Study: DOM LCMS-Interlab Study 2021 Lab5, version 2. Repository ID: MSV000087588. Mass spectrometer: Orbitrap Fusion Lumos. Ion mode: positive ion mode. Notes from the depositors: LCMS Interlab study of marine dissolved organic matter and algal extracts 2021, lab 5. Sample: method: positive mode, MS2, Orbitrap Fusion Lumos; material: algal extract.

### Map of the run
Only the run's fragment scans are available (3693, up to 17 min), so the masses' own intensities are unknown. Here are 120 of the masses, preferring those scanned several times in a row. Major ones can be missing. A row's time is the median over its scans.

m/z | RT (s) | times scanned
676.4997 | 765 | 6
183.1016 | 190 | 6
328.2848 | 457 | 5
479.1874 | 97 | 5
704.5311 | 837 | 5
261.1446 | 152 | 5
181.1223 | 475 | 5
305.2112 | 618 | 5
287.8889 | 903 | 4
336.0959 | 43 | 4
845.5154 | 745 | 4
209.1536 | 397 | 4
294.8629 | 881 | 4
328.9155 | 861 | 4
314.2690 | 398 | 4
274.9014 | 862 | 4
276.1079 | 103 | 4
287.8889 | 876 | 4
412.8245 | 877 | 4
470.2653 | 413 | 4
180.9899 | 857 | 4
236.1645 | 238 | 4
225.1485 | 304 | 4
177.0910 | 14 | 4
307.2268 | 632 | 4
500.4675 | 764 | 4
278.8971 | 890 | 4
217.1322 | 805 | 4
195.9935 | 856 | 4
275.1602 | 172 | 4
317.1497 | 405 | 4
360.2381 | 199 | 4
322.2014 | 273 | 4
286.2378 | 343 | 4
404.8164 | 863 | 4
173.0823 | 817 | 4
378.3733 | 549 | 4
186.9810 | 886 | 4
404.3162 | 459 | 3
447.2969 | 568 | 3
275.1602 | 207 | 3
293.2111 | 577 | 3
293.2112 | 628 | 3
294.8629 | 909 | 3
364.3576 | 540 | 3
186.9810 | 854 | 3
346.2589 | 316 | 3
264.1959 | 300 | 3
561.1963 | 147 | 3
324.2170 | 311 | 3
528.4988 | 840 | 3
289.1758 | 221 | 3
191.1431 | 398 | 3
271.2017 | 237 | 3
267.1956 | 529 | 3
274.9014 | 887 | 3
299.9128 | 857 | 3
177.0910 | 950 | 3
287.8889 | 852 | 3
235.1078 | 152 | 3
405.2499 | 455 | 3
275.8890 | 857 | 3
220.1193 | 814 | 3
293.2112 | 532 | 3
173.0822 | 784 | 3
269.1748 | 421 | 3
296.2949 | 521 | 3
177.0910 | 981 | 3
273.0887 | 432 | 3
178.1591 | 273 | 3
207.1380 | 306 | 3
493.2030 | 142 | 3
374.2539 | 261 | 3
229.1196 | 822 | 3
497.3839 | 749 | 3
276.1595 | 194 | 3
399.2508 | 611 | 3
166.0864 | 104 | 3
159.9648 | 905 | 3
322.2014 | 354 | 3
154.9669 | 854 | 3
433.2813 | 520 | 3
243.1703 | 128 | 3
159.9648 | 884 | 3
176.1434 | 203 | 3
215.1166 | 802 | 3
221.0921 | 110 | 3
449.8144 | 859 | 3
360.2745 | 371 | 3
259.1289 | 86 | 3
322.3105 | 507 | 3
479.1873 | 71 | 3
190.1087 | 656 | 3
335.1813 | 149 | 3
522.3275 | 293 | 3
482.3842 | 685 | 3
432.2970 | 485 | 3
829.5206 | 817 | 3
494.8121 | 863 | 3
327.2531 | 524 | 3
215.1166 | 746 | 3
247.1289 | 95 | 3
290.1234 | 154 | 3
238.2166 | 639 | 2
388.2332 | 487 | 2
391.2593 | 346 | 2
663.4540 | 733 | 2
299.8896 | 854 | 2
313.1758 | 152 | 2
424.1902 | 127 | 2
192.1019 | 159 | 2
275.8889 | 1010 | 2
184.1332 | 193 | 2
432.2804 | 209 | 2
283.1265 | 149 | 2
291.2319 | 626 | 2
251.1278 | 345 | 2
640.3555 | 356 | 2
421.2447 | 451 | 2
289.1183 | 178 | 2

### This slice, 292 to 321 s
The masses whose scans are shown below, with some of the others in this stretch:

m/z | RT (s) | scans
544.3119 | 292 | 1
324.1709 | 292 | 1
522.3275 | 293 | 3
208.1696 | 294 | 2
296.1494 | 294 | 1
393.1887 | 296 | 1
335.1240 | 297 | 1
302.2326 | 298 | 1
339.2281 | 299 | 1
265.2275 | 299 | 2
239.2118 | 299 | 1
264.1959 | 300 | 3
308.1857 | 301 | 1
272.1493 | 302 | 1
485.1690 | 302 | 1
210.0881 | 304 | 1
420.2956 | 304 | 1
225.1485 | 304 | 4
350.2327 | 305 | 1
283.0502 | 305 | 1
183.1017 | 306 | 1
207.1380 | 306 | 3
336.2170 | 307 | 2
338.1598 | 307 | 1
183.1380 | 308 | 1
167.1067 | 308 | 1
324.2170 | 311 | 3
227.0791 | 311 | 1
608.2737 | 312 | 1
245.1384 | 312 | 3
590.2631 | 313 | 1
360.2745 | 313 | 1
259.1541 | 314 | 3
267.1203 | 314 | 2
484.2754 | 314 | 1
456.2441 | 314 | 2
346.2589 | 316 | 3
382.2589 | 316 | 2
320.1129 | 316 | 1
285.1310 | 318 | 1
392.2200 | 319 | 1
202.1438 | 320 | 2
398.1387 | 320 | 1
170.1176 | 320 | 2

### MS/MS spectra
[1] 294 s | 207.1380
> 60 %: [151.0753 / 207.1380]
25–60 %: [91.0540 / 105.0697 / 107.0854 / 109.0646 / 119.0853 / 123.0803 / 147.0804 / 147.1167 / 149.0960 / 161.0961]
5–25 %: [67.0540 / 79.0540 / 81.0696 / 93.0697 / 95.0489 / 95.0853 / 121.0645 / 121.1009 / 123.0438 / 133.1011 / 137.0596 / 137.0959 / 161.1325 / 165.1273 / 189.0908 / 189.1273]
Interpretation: Ion C13H19O2+, likely [M+H]+ of C13H18O2; structure open.
Assigned peaks:
- 67.0540 C5H7+
- 79.0540 C6H7+
- 81.0696 C6H9+
- 91.0540 C7H7+
- 93.0697 C7H9+
- 95.0489 C6H7O+
- 95.0853 C7H11+
- 105.0697 C8H9+
- 107.0854 C8H11+
- 109.0646 C7H9O+
- 119.0853 C9H11+
- 121.0645 C8H9O+
- 121.1009 C9H13+
- 123.0438 C7H7O2+
- 123.0803 C8H11O+
- 133.1011 C10H13+
- 137.0596 C8H9O2+
- 137.0959 C9H13O+
- 147.0804 C10H11O+
- 147.1167 C11H15+
- 149.0960 C10H13O+
- 151.0753 C9H11O2+
- 161.0961 C11H13O+
- 161.1325 C12H17+
- 165.1273 C11H17O+
- 189.1273 C13H17O+
- 207.1380 precursor

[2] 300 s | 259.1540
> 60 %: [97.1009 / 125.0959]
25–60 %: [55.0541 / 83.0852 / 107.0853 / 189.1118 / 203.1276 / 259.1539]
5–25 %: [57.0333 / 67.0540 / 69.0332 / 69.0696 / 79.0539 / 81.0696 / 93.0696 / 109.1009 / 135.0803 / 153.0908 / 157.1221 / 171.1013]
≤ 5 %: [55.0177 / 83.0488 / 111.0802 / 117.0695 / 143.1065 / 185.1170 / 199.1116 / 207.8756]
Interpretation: The ion is C13H23O5+.
Assigned peaks:
- 55.0177 C3H3O+
- 55.0541 C4H7+
- 57.0333 C3H5O+
- 67.0540 C5H7+
- 69.0332 C4H5O+
- 69.0696 C5H9+
- 79.0539 C6H7+
- 81.0696 C6H9+
- 83.0852 C6H11+
- 93.0696 C7H9+
- 97.1009 C7H13+
- 107.0853 C8H11+
- 109.1009 C8H13+
- 125.0959 C8H13O+
- 135.0803 C9H11O+
- 153.0908 C9H13O2+
- 157.1221 C9H17O2+
- 171.1013 C9H15O3+
- 189.1118 C9H17O4+
- 203.1276 C10H19O4+
- 259.1539 precursor

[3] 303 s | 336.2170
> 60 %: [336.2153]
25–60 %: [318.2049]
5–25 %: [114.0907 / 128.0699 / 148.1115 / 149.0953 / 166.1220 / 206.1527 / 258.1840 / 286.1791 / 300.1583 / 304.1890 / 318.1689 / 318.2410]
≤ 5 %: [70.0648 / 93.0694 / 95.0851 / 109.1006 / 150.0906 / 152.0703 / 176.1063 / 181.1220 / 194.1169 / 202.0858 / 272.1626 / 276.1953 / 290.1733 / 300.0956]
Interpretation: The ion is C19H30NO4+.
Assigned peaks:
- 70.0648 C4H8N+
- 93.0694 C7H9+
- 95.0851 C7H11+
- 109.1006 C8H13+
- 114.0907 C6H12NO+
- 128.0699 C6H10NO2+
- 148.1115 C10H14N+
- 149.0953 C10H13O+
- 150.0906 C9H12NO+
- 152.0703 C8H10NO2+
- 166.1220 C10H16NO+
- 176.1063 C11H14NO+
- 181.1220 C11H17O2+
- 194.1169 C11H16NO2+
- 206.1527 C13H20NO+
- 258.1840 C17H24NO+
- 276.1953 C17H26NO2+
- 286.1791 C18H24NO2+
- 318.2049 C19H28NO3+
- 336.2153 precursor

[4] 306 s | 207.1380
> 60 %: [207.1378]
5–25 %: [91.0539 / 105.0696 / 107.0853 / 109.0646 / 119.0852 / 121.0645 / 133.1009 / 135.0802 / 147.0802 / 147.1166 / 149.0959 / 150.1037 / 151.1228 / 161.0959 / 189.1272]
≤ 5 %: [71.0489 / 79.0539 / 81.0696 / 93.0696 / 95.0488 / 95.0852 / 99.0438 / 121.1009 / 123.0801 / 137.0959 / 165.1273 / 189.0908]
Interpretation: Ion C13H19O2+, likely [M+H]+ of C13H18O2; structure open.
Chance of each structure for C13H18O2 [M+H]+:
- 4-Oxo-b-ionone, CC(=O)C=CC1=C(C)C(=O)CCC1(C)C (7%)
- CC1=CCC2(O1)C(C)=CC(=O)CC2(C)C (6%)
- 3,5,5-trimethyl-4-[(E)-3-oxobut-1-enyl]cyclohex-3-en-1-one, CC(=O)C=CC1=C(C)CC(=O)CC1(C)C (5%)
- not listed (82%)
Assigned peaks:
- 71.0489 C4H7O+
- 79.0539 C6H7+
- 81.0696 C6H9+
- 91.0539 C7H7+
- 93.0696 C7H9+
- 95.0488 C6H7O+
- 95.0852 C7H11+
- 99.0438 C5H7O2+
- 105.0696 C8H9+
- 107.0853 C8H11+
- 109.0646 C7H9O+
- 119.0852 C9H11+
- 121.0645 C8H9O+
- 121.1009 C9H13+
- 123.0801 C8H11O+
- 133.1009 C10H13+
- 135.0802 C9H11O+
- 137.0959 C9H13O+
- 147.0802 C10H11O+
- 147.1166 C11H15+
- 149.0959 C10H13O+
- 150.1037 C10H14O+•
- 161.0959 C11H13O+
- 165.1273 C11H17O+
- 189.1272 C13H17O+
- 207.1378 precursor

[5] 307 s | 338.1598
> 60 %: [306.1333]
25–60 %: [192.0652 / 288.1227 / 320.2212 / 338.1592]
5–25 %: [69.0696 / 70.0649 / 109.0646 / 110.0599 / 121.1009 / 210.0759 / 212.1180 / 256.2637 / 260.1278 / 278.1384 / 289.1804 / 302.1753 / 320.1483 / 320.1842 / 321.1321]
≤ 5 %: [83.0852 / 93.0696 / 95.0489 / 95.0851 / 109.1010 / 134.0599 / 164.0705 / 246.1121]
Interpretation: The ion is C17H24NO6+.
Assigned peaks:
- 69.0696 C5H9+
- 70.0649 C4H8N+
- 83.0852 C6H11+
- 93.0696 C7H9+
- 95.0489 C6H7O+
- 95.0851 C7H11+
- 109.0646 C7H9O+
- 109.1010 C8H13+
- 110.0599 C6H8NO+
- 121.1009 C9H13+
- 134.0599 C8H8NO+
- 164.0705 C9H10NO2+
- 192.0652 C10H10NO3+
- 210.0759 C10H12NO4+
- 246.1121 C14H16NO3+
- 260.1278 C15H18NO3+
- 278.1384 C15H20NO4+
- 288.1227 C16H18NO4+
- 306.1333 C16H20NO5+
- 320.1483 C17H22NO5+
- 321.1321 C17H21O6+
- 338.1592 precursor

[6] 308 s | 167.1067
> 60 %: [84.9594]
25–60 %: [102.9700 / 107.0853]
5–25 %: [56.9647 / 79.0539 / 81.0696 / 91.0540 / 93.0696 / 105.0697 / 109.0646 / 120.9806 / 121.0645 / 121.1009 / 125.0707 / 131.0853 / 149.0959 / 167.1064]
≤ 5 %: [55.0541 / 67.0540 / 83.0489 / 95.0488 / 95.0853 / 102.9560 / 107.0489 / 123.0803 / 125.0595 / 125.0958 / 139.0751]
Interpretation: Ion C10H15O2+, likely [M+H]+ of C10H14O2; structure open.

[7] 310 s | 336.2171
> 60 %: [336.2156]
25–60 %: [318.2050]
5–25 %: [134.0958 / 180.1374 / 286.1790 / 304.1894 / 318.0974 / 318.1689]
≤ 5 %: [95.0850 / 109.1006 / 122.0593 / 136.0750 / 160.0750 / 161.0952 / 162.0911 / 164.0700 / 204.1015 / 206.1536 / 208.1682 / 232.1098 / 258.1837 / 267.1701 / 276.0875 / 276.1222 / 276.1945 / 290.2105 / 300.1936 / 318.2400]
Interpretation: Ion C19H30NO4+, likely [M+H]+ of C19H29NO4; structure open.
Assigned peaks:
- 95.0850 C7H11+
- 109.1006 C8H13+
- 134.0958 C9H12N+
- 136.0750 C8H10NO+
- 160.0750 C10H10NO+
- 161.0952 C11H13O+
- 162.0911 C10H12NO+
- 164.0700 C9H10NO2+
- 180.1374 C11H18NO+
- 204.1015 C12H14NO2+
- 208.1682 C13H22NO+
- 258.1837 C17H24NO+
- 276.1945 C17H26NO2+
- 286.1790 C18H24NO2+
- 290.2105 C18H28NO2+
- 304.1894 C18H26NO3+
- 318.2050 C19H28NO3+
- 336.2156 precursor

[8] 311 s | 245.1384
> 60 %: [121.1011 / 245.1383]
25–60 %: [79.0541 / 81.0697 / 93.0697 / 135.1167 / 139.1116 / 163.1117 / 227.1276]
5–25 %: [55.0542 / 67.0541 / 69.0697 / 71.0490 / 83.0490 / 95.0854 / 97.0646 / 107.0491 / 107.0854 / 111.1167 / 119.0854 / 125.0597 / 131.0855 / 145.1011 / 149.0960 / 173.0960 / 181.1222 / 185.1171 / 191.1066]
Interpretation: Ion C12H21O5+, likely [M+H]+ of C12H20O5; structure open.
Chance of each structure for C12H20O5 [M+H]+:
- Pandangolide 1a, CC1CCCCCC(O)C(=O)C(O)CC(=O)O1 (5%)
- 6-[5-(carboxymethyl)oxolan-2-yl]hexanoic acid, O=C(O)CCCCCC1CCC(CC(=O)O)O1 (5%)
- O=C(O)CCCCCCCC1OC(=O)CC1O (3%)
- not listed (87%)
Assigned peaks:
- 55.0542 C4H7+
- 67.0541 C5H7+
- 69.0697 C5H9+
- 71.0490 C4H7O+
- 79.0541 C6H7+
- 81.0697 C6H9+
- 83.0490 C5H7O+
- 93.0697 C7H9+
- 95.0854 C7H11+
- 97.0646 C6H9O+
- 107.0491 C7H7O+
- 107.0854 C8H11+
- 111.1167 C8H15+
- 119.0854 C9H11+
- 121.1011 C9H13+
- 125.0597 C7H9O2+
- 131.0855 C10H11+
- 135.1167 C10H15+
- 139.1116 C9H15O+
- 145.1011 C11H13+
- 149.0960 C10H13O+
- 163.1117 C11H15O+
- 173.0960 C12H13O+
- 181.1222 C11H17O2+
- 185.1171 C10H17O3+
- 191.1066 C12H15O2+
- 227.1276 C12H19O4+
- 245.1383 precursor

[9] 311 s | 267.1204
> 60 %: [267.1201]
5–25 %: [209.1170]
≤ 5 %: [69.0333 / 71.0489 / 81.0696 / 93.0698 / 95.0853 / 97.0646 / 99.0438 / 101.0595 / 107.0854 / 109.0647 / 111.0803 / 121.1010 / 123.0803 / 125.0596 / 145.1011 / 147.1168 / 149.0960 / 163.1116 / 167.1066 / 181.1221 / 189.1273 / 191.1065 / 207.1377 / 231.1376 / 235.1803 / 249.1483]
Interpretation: Ion C12H20NaO5+, likely [M+Na]+ of C12H20O5; structure open.
Assigned peaks:
- 69.0333 C4H5O+
- 71.0489 C4H7O+
- 81.0696 C6H9+
- 93.0698 C7H9+
- 95.0853 C7H11+
- 97.0646 C6H9O+
- 99.0438 C5H7O2+
- 101.0595 C5H9O2+
- 107.0854 C8H11+
- 109.0647 C7H9O+
- 111.0803 C7H11O+
- 121.1010 C9H13+
- 123.0803 C8H11O+
- 125.0596 C7H9O2+
- 145.1011 C11H13+
- 147.1168 C11H15+
- 149.0960 C10H13O+
- 163.1116 C11H15O+
- 167.1066 C10H15O2+
- 181.1221 C11H17O2+
- 191.1065 C12H15O2+
- 209.1170 C12H17O3+
- 267.1201 precursor

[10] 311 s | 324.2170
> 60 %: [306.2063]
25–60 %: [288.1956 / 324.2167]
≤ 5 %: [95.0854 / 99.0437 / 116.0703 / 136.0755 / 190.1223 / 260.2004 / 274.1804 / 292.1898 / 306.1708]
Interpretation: Ion C18H30NO4+, likely [M+H]+ of C18H29NO4; structure open.
Assigned peaks:
- 116.0703 C5H10NO2+
- 288.1956 C18H26NO2+
- 306.2063 C18H28NO3+
- 324.2167 precursor

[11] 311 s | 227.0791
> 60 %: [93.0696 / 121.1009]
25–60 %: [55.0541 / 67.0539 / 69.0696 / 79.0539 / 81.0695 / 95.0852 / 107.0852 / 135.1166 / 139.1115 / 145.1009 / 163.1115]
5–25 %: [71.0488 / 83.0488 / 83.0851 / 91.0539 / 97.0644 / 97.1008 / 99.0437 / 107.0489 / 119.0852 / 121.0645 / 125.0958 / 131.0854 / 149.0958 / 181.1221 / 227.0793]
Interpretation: Ion C11H12N2NaO2+, likely [M+Na]+ of C11H12N2O2; structure open. This ion alone may not settle the call.
Assigned peaks:
- 55.0541 C4H7+
- 67.0539 C5H7+
- 69.0696 C5H9+
- 71.0488 C4H7O+
- 79.0539 C6H7+
- 81.0695 C6H9+
- 83.0488 C5H7O+
- 91.0539 C7H7+
- 93.0696 C7H9+
- 95.0852 C7H11+
- 97.0644 C6H9O+
- 99.0437 C5H7O2+
- 107.0489 C7H7O+
- 107.0852 C8H11+
- 119.0852 C9H11+
- 121.0645 C8H9O+
- 131.0854 C10H11+
- 227.0793 precursor

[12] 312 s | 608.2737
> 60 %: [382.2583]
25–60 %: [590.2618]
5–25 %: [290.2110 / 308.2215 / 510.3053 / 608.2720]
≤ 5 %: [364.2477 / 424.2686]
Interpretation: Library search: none. Tentative formulas, best first: C27H48NO10P2+, score 0.77; C27H46NO12S+, score 0.21. If right, neutral C27H47NO10P2, [M+H]+. Under C27H48NO10P2+: peaks explained: 590.2618 C27H46NO9P2+, 382.2583 C21H36NO5+, 364.2477 C21H34NO4+, 308.2215 C18H30NO3+, 290.2110 C18H28NO2+. Neutral losses: H2O to 590.2618.

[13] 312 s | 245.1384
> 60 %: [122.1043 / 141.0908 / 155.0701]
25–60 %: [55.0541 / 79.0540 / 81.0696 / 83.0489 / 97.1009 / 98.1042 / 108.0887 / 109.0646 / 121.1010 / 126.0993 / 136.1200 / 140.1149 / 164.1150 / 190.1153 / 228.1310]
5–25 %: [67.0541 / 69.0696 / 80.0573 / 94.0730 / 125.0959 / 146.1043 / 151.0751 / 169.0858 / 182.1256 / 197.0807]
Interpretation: The ion is C12H21O5+. A better scan would help confirm this.
Assigned peaks:
- 55.0541 C4H7+
- 67.0541 C5H7+
- 69.0696 C5H9+
- 79.0540 C6H7+
- 81.0696 C6H9+
- 83.0489 C5H7O+
- 97.1009 C7H13+
- 109.0646 C7H9O+
- 121.1010 C9H13+
- 125.0959 C8H13O+
- 141.0908 C8H13O2+
- 151.0751 C9H11O2+
- 155.0701 C8H11O3+
- 169.0858 C9H13O3+
- 197.0807 C10H13O4+

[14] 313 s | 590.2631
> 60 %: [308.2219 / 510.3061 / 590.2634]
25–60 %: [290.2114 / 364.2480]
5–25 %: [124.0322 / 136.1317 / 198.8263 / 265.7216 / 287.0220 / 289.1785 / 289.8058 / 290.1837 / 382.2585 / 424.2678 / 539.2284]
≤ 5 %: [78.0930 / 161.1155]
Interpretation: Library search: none. Tentative formulas, best first: C27H44NO11S+, score 0.75. Under C27H44NO11S+: fragments: 510.3061 C27H44NO8+, 424.2678 C23H38NO6+, 382.2585 C21H36NO5+, 364.2480 C21H34NO4+, 308.2219 C18H30NO3+, 290.2114 C18H28NO2+, 289.1785 C18H25O3+, 287.0220 C11H11O7S+. Neutral losses: SO3 to 510.3061.

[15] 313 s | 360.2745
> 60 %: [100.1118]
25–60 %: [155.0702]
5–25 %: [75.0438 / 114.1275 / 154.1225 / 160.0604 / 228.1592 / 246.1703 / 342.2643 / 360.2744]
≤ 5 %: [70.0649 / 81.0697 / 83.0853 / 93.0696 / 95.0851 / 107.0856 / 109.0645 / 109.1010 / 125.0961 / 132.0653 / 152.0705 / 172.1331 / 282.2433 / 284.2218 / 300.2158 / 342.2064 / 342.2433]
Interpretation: Ion C19H38NO5+, likely [M+H]+ of C19H37NO5; structure open.
Assigned peaks:
- 75.0438 C3H7O2+
- 100.1118 C6H14N+
- 114.1275 C7H16N+
- 154.1225 C9H16NO+
- 155.0702 C8H11O3+
- 160.0604 C6H10NO4+
- 172.1331 C9H18NO2+
- 228.1592 C12H22NO3+
- 246.1703 C12H24NO4+
- 360.2744 precursor

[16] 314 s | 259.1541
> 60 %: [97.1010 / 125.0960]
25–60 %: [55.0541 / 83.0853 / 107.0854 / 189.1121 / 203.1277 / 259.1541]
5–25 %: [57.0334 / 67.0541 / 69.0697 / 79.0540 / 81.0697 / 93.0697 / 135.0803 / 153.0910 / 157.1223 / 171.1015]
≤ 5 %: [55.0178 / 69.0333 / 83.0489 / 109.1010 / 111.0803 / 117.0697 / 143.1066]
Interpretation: The ion is C13H23O5+.
Assigned peaks:
- 55.0541 C4H7+
- 57.0334 C3H5O+
- 67.0541 C5H7+
- 69.0333 C4H5O+
- 69.0697 C5H9+
- 79.0540 C6H7+
- 81.0697 C6H9+
- 83.0853 C6H11+
- 93.0697 C7H9+
- 97.1010 C7H13+
- 107.0854 C8H11+
- 109.1010 C8H13+
- 125.0960 C8H13O+
- 135.0803 C9H11O+
- 153.0910 C9H13O2+
- 157.1223 C9H17O2+
- 171.1015 C9H15O3+
- 189.1121 C9H17O4+
- 203.1277 C10H19O4+
- 259.1541 precursor

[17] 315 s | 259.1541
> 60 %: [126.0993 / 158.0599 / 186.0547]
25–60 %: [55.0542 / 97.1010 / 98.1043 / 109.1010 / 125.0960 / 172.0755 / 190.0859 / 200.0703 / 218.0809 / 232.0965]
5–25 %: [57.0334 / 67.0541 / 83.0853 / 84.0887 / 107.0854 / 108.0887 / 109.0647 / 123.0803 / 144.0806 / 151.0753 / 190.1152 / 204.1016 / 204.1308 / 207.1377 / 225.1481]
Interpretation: The ion is C13H23O5+. A better scan would help confirm this. Some main peaks are unassigned, so the spectrum may be mixed.

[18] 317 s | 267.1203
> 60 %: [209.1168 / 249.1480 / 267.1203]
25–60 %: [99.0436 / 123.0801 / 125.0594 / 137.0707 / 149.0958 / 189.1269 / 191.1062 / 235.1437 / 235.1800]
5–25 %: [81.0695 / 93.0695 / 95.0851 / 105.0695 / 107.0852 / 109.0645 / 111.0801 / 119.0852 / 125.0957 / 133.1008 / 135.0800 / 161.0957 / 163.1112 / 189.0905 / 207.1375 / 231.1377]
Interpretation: Ion C12H20NaO5+, likely [M+Na]+ of C12H20O5; structure open.
Assigned peaks:
- 81.0695 C6H9+
- 93.0695 C7H9+
- 95.0851 C7H11+
- 99.0436 C5H7O2+
- 105.0695 C8H9+
- 107.0852 C8H11+
- 109.0645 C7H9O+
- 111.0801 C7H11O+
- 119.0852 C9H11+
- 123.0801 C8H11O+
- 125.0594 C7H9O2+
- 125.0957 C8H13O+
- 133.1008 C10H13+
- 135.0800 C9H11O+
- 149.0958 C10H13O+
- 161.0957 C11H13O+
- 163.1112 C11H15O+
- 189.0905 C12H13O2+
- 191.1062 C12H15O2+
- 209.1168 C12H17O3+
- 267.1203 precursor

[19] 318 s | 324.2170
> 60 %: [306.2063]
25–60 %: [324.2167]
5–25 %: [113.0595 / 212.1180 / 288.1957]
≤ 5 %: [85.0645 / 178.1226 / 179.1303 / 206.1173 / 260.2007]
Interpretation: Ion C18H30NO4+, likely [M+H]+ of C18H29NO4; structure open.
Assigned peaks:
- 113.0595 C6H9O2+
- 206.1173 C12H16NO2+
- 288.1957 C18H26NO2+
- 306.2063 C18H28NO3+
- 324.2167 precursor

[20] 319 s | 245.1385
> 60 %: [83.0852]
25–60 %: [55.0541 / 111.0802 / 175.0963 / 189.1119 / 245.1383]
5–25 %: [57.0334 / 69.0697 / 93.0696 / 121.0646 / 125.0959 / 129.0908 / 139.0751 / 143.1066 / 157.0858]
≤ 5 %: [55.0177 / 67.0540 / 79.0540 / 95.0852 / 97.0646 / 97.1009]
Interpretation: Ion C12H21O5+, likely [M+H]+ of C12H20O5; structure open.
Assigned peaks:
- 55.0177 C3H3O+
- 55.0541 C4H7+
- 57.0334 C3H5O+
- 67.0540 C5H7+
- 69.0697 C5H9+
- 79.0540 C6H7+
- 83.0852 C6H11+
- 93.0696 C7H9+
- 95.0852 C7H11+
- 111.0802 C7H11O+
- 121.0646 C8H9O+
- 125.0959 C8H13O+
- 129.0908 C7H13O2+
- 139.0751 C8H11O2+
- 143.1066 C8H15O2+
- 157.0858 C8H13O3+
- 175.0963 C8H15O4+
- 189.1119 C9H17O4+
- 245.1383 precursor

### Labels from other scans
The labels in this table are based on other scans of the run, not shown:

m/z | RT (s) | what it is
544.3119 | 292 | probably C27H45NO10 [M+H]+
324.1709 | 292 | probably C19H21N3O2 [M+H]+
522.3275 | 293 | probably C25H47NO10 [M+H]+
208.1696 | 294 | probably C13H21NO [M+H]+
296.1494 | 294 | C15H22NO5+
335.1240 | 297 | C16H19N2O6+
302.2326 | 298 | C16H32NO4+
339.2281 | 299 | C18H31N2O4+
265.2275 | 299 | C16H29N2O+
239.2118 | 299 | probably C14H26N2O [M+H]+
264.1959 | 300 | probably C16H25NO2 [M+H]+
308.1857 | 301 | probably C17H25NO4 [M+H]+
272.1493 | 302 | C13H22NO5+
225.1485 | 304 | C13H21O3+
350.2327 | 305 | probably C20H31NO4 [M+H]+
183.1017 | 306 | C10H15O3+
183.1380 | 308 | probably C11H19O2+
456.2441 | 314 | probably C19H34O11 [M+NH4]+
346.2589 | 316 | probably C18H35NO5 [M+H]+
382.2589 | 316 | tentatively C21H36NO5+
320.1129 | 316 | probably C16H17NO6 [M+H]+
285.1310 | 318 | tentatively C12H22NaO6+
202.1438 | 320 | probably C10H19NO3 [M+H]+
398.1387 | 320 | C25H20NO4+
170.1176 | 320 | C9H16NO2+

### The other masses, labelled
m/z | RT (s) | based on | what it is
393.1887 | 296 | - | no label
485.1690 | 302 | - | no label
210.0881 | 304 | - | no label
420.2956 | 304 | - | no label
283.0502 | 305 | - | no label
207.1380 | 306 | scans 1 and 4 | probably C13H18O2 [M+H]+
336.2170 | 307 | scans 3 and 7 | probably C19H29NO4 [M+H]+
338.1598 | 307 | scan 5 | C17H24NO6+
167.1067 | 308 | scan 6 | probably C10H14O2 [M+H]+
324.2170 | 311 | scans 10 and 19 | probably C18H29NO4 [M+H]+
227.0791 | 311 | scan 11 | probably C11H12N2O2 [M+Na]+
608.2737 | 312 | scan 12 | no label
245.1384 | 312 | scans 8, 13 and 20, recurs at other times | probably C12H20O5 [M+H]+ (perhaps background, or a peak's tail)
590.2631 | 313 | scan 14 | no label
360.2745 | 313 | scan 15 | probably C19H37NO5 [M+H]+
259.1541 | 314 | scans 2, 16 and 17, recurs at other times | C13H23O5+ (perhaps background, or a peak's tail)
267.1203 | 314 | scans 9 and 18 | probably C12H20O5 [M+Na]+
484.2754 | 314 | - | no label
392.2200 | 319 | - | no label